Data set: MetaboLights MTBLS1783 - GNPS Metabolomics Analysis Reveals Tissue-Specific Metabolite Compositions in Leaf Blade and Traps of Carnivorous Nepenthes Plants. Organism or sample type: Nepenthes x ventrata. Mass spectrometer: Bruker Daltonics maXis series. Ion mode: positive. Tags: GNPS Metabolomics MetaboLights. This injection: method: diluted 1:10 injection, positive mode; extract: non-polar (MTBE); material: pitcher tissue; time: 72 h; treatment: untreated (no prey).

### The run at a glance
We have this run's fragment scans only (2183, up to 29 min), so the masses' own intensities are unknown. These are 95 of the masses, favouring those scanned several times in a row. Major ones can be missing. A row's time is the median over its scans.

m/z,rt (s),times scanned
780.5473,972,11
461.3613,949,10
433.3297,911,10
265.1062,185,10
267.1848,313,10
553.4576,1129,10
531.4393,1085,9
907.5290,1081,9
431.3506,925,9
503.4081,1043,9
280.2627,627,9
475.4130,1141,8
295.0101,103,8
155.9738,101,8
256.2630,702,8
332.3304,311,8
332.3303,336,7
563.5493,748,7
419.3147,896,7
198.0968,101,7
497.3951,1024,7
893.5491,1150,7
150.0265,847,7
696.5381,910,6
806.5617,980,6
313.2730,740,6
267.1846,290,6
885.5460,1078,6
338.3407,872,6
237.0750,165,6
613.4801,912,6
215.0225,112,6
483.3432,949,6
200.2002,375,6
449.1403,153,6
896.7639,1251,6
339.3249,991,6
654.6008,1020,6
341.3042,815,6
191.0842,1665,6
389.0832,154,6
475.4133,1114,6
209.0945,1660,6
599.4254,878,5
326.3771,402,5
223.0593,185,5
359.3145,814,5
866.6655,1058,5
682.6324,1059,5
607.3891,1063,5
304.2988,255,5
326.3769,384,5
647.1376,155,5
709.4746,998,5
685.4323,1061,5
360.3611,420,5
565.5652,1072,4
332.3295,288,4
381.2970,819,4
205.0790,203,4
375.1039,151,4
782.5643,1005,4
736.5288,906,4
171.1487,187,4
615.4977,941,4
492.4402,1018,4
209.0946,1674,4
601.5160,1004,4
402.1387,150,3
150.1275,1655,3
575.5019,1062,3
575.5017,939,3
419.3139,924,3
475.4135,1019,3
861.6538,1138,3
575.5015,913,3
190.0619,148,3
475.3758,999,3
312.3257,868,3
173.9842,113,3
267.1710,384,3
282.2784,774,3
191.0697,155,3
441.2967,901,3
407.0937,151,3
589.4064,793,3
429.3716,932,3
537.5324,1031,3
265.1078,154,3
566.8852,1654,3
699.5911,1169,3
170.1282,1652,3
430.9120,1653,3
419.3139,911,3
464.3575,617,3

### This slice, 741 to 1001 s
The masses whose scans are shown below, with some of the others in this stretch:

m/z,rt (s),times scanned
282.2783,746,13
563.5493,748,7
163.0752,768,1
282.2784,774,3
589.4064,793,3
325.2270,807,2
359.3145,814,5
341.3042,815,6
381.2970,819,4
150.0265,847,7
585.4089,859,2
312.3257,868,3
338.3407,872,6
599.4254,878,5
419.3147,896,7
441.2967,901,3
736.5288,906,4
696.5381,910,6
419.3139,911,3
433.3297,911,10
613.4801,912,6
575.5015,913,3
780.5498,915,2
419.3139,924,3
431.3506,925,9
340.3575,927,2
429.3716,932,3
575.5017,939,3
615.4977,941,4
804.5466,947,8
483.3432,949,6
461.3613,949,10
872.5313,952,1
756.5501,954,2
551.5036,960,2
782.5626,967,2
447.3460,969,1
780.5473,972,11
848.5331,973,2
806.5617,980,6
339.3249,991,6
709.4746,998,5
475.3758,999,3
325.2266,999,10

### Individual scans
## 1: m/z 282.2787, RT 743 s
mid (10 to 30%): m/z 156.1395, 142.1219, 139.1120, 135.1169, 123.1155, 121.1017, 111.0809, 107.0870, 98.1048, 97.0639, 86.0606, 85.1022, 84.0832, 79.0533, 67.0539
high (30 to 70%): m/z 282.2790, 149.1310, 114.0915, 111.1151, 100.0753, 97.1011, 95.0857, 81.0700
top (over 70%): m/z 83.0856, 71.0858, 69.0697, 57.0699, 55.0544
Lipid FA 18:1 amide (C18H35NO, [M+H]+), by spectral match. The chain is known only by its carbons and double bonds.

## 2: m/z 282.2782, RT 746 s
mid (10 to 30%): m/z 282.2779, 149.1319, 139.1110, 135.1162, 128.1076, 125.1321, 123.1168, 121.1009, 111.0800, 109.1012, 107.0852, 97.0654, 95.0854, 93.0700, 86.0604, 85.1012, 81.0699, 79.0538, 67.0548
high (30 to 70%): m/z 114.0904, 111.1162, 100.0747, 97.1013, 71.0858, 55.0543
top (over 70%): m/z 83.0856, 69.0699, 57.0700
The ion is C18H36NO+. Estimated probability 0.98. Likely class: Fatty Acyls. May be an in-source fragment.

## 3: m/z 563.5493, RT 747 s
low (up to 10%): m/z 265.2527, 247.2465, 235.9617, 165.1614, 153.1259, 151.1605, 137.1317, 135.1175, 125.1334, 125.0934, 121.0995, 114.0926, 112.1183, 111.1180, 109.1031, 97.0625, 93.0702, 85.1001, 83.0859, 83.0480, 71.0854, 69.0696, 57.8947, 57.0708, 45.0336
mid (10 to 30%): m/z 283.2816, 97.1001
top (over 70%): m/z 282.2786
Comes out with scan 1, and the two masses fit one molecule, C18H35NO, as [M+H]+ there and [2M+H]+ here. The ion is then C36H71N2O2+.

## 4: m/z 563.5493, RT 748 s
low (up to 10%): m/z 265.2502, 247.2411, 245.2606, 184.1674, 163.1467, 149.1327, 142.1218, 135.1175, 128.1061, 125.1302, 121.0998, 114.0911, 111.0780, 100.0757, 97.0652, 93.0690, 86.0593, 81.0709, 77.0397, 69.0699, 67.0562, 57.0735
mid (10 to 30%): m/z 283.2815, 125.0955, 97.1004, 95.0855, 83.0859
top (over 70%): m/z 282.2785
Appears at about the same time as scan 1, and the two masses fit one molecule, C18H35NO, as [M+H]+ there and [2M+H]+ here. So this ion is probably C36H71N2O2+.

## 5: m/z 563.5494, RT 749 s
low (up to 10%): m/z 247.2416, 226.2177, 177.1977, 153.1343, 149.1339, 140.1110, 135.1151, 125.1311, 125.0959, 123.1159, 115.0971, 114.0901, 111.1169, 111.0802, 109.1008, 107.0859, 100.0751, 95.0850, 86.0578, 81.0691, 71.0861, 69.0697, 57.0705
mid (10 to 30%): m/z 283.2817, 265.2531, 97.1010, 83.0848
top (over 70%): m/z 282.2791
Comes out with scan 1, and the two masses fit one molecule, C18H35NO, as [M+H]+ there and [2M+H]+ here. So this ion is probably C36H71N2O2+.

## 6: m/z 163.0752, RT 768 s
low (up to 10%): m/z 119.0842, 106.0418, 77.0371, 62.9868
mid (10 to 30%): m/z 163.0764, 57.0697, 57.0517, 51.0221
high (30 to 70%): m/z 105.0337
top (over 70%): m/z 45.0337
The ion is C10H11O2+. Estimated probability 1.00.

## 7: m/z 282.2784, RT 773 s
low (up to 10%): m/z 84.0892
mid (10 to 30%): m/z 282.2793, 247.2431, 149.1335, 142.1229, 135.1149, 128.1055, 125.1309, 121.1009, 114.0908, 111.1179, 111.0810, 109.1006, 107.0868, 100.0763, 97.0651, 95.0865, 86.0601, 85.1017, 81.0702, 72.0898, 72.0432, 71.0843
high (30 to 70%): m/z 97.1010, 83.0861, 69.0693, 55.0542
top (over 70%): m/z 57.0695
FA 18:1 amide, C18H35NO, [M+H]+ (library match). Double-bond position and branching are not determined.

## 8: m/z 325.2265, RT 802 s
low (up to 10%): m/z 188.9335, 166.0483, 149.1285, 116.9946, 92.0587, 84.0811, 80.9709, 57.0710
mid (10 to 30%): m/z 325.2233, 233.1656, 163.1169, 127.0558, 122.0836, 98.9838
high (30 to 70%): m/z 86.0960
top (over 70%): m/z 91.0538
[M]+ of C21H29N2O: Denatonium, CC[N+](CC)(CC(=O)Nc1c(C)cccc1C)Cc1ccccc1, or an isomer much like it. Estimated probability 0.91.
Chance of each structure for C21H29N2O [M]+: Denatonium, CC[N+](CC)(CC(=O)Nc1c(C)cccc1C)Cc1ccccc1: 43% | something else: 57%

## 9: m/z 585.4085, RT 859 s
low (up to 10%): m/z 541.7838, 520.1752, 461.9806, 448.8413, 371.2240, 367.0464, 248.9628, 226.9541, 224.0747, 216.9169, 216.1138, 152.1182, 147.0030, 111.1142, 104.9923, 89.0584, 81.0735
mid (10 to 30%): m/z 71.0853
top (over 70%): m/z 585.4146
By mass alone: 89.0584 C4H9O2+, 71.0853 C5H11+.

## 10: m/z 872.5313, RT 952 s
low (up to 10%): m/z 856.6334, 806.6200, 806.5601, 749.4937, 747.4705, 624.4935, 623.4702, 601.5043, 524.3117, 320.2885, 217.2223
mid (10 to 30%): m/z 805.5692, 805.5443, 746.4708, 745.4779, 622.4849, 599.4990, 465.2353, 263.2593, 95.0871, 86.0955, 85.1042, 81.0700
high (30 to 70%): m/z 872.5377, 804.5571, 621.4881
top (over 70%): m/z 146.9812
By mass alone: 86.0955 C5H12N+, 81.0700 C6H9+.

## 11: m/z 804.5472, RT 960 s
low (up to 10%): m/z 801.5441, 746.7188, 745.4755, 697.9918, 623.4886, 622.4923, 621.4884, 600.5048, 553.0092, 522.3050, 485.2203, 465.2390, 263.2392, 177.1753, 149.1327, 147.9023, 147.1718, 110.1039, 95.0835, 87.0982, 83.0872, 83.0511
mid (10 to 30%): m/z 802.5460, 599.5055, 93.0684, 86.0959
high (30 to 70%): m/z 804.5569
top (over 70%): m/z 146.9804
[M+Na]+ of PC 36:4, C44H80NO8P. Estimated probability 0.93.

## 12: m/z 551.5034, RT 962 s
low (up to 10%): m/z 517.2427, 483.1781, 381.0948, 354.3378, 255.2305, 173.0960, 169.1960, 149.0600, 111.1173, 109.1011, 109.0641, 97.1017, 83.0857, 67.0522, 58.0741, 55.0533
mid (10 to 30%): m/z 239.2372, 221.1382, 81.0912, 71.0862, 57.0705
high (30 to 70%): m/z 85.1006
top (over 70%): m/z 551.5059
Best ion formula, uncertain: C35H67O4+. Estimated probability 0.60.

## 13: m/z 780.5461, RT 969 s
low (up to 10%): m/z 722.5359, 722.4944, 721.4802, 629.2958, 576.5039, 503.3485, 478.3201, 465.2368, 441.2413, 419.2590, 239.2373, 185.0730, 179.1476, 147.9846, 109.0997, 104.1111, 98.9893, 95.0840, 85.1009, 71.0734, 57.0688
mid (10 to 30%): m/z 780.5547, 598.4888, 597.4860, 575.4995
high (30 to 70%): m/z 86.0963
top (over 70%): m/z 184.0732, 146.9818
The ion is C42H80NNaO8P+. This ion alone may not settle the call. Estimated probability 0.94.

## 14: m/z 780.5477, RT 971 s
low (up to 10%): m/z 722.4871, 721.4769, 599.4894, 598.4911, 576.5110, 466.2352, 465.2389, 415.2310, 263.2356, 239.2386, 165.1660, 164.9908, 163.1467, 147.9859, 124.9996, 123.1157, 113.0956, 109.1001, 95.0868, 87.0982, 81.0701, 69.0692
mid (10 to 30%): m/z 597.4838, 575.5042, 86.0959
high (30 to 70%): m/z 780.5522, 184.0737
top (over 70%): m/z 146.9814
The ion is C42H80NNaO8P+. Estimated probability 0.99. Likely class: Glycerophospholipids.

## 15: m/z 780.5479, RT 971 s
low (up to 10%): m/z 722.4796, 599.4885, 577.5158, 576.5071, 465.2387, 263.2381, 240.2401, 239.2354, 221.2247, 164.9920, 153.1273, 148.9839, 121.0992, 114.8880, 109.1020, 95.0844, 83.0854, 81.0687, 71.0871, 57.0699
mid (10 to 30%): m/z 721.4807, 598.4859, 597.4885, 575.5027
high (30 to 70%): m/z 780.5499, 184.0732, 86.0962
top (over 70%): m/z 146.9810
The ion is C42H80NNaO8P+. Estimated probability 0.99.

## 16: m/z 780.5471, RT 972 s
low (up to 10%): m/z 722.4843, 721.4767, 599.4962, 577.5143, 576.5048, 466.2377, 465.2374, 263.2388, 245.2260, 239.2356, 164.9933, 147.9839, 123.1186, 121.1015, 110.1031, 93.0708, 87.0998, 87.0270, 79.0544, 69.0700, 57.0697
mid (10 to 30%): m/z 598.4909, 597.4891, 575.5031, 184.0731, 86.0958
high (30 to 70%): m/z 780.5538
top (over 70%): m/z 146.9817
The ion is C42H80NNaO8P+. Estimated probability 0.99.

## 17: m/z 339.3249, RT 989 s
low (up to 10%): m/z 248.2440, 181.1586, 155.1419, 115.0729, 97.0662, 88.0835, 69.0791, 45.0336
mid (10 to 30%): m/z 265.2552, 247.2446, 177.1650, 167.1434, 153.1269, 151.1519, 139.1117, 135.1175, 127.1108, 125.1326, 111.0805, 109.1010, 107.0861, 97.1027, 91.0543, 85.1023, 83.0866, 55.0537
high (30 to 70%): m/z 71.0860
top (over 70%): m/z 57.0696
C22H43O2+; most likely C22H42O2 as [M+H]+. No structure assigned. Estimated probability 0.92.

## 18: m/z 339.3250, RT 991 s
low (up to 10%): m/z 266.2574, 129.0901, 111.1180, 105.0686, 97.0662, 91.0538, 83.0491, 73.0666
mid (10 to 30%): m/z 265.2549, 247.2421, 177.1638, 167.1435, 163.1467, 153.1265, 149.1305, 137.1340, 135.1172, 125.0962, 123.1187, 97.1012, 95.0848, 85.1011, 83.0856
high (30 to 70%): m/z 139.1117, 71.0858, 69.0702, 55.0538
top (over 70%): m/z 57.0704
The ion is C22H43O2+. Estimated probability 1.00. Likely class: Fatty Acyls.

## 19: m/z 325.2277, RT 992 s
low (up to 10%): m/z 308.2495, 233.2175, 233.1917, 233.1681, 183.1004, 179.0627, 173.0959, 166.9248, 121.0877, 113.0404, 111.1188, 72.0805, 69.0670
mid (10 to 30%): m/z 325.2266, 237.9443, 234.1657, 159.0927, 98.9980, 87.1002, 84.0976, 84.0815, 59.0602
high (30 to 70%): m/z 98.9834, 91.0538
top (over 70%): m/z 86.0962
The ion is C21H29N2O+. Estimated probability 0.96.

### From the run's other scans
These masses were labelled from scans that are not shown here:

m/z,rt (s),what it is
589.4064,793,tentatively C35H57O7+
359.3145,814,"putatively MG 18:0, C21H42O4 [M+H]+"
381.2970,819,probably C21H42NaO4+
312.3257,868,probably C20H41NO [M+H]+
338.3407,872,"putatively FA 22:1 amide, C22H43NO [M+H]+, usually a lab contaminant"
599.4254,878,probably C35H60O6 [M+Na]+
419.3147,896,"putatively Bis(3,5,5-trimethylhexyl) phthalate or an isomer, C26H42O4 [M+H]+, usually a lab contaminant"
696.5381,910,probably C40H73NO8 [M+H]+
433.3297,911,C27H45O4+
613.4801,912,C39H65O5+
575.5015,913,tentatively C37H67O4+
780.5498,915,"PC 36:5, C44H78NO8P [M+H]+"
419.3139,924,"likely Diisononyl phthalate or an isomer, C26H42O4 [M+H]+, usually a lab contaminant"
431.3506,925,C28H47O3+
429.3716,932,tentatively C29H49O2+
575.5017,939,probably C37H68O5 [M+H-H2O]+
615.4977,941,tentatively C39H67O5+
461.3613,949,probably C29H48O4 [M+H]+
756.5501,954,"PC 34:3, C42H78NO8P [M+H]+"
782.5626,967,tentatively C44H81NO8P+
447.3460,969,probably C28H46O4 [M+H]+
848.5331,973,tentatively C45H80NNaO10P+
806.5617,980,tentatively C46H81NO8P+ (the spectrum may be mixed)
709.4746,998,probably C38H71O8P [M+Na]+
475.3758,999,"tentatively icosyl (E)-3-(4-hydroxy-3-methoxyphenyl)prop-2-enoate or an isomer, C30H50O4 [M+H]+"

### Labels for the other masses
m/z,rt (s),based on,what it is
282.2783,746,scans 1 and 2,"putatively FA 18:1 amide, C18H35NO [M+H]+, usually a lab contaminant"
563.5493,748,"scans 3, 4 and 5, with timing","probably [2M+H]+ of the molecule that gives 282.2783 (putatively FA 18:1 amide), usually a lab contaminant"
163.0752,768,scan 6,C10H11O2+
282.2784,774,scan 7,"putatively FA 18:1 amide, C18H35NO [M+H]+, usually a lab contaminant"
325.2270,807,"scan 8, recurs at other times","Denatonium or an isomer, C21H29N2O [M]+, usually a lab contaminant (perhaps background, or a peak's tail)"
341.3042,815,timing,probably [M+H-H2O]+ of the molecule that gives 359.3145 (putatively MG 18:0)
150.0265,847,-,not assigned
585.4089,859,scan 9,not assigned
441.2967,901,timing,"probably [M+Na]+ of the molecule that gives 419.3147 (putatively Bis(3,5,5-trimethylhexyl) phthalate or an isomer), usually a lab contaminant"
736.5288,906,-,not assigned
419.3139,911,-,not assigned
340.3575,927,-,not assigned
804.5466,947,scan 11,"PC 36:4, C44H80NO8P [M+Na]+"
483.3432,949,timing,probably [M+Na]+ of the molecule that gives 461.3613 (C29H48O4)
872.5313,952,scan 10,not assigned
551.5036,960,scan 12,tentatively C35H67O4+
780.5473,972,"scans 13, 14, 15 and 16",probably C42H80NNaO8P+
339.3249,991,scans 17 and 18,probably C22H42O2 [M+H]+
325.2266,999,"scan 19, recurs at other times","C21H29N2O+ (perhaps background, or a peak's tail)"

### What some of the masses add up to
- At 746 s, 2 masses probably come from one molecule, putatively FA 18:1 amide (C18H35NO), usually a lab contaminant: 282.2783 [M+H]+ and 563.5493 [2M+H]+.
- At 814 s, 2 masses probably come from one molecule, putatively MG 18:0 (C21H42O4): 359.3145 [M+H]+ and 341.3042 [M+H-H2O]+.
- At 896 s, 2 masses probably come from one molecule, putatively Bis(3,5,5-trimethylhexyl) phthalate or an isomer (C26H42O4), usually a lab contaminant: 419.3147 [M+H]+ and 441.2967 [M+Na]+.
- At 949 s, 2 masses probably come from one molecule, C29H48O4: 461.3613 [M+H]+ and 483.3432 [M+Na]+.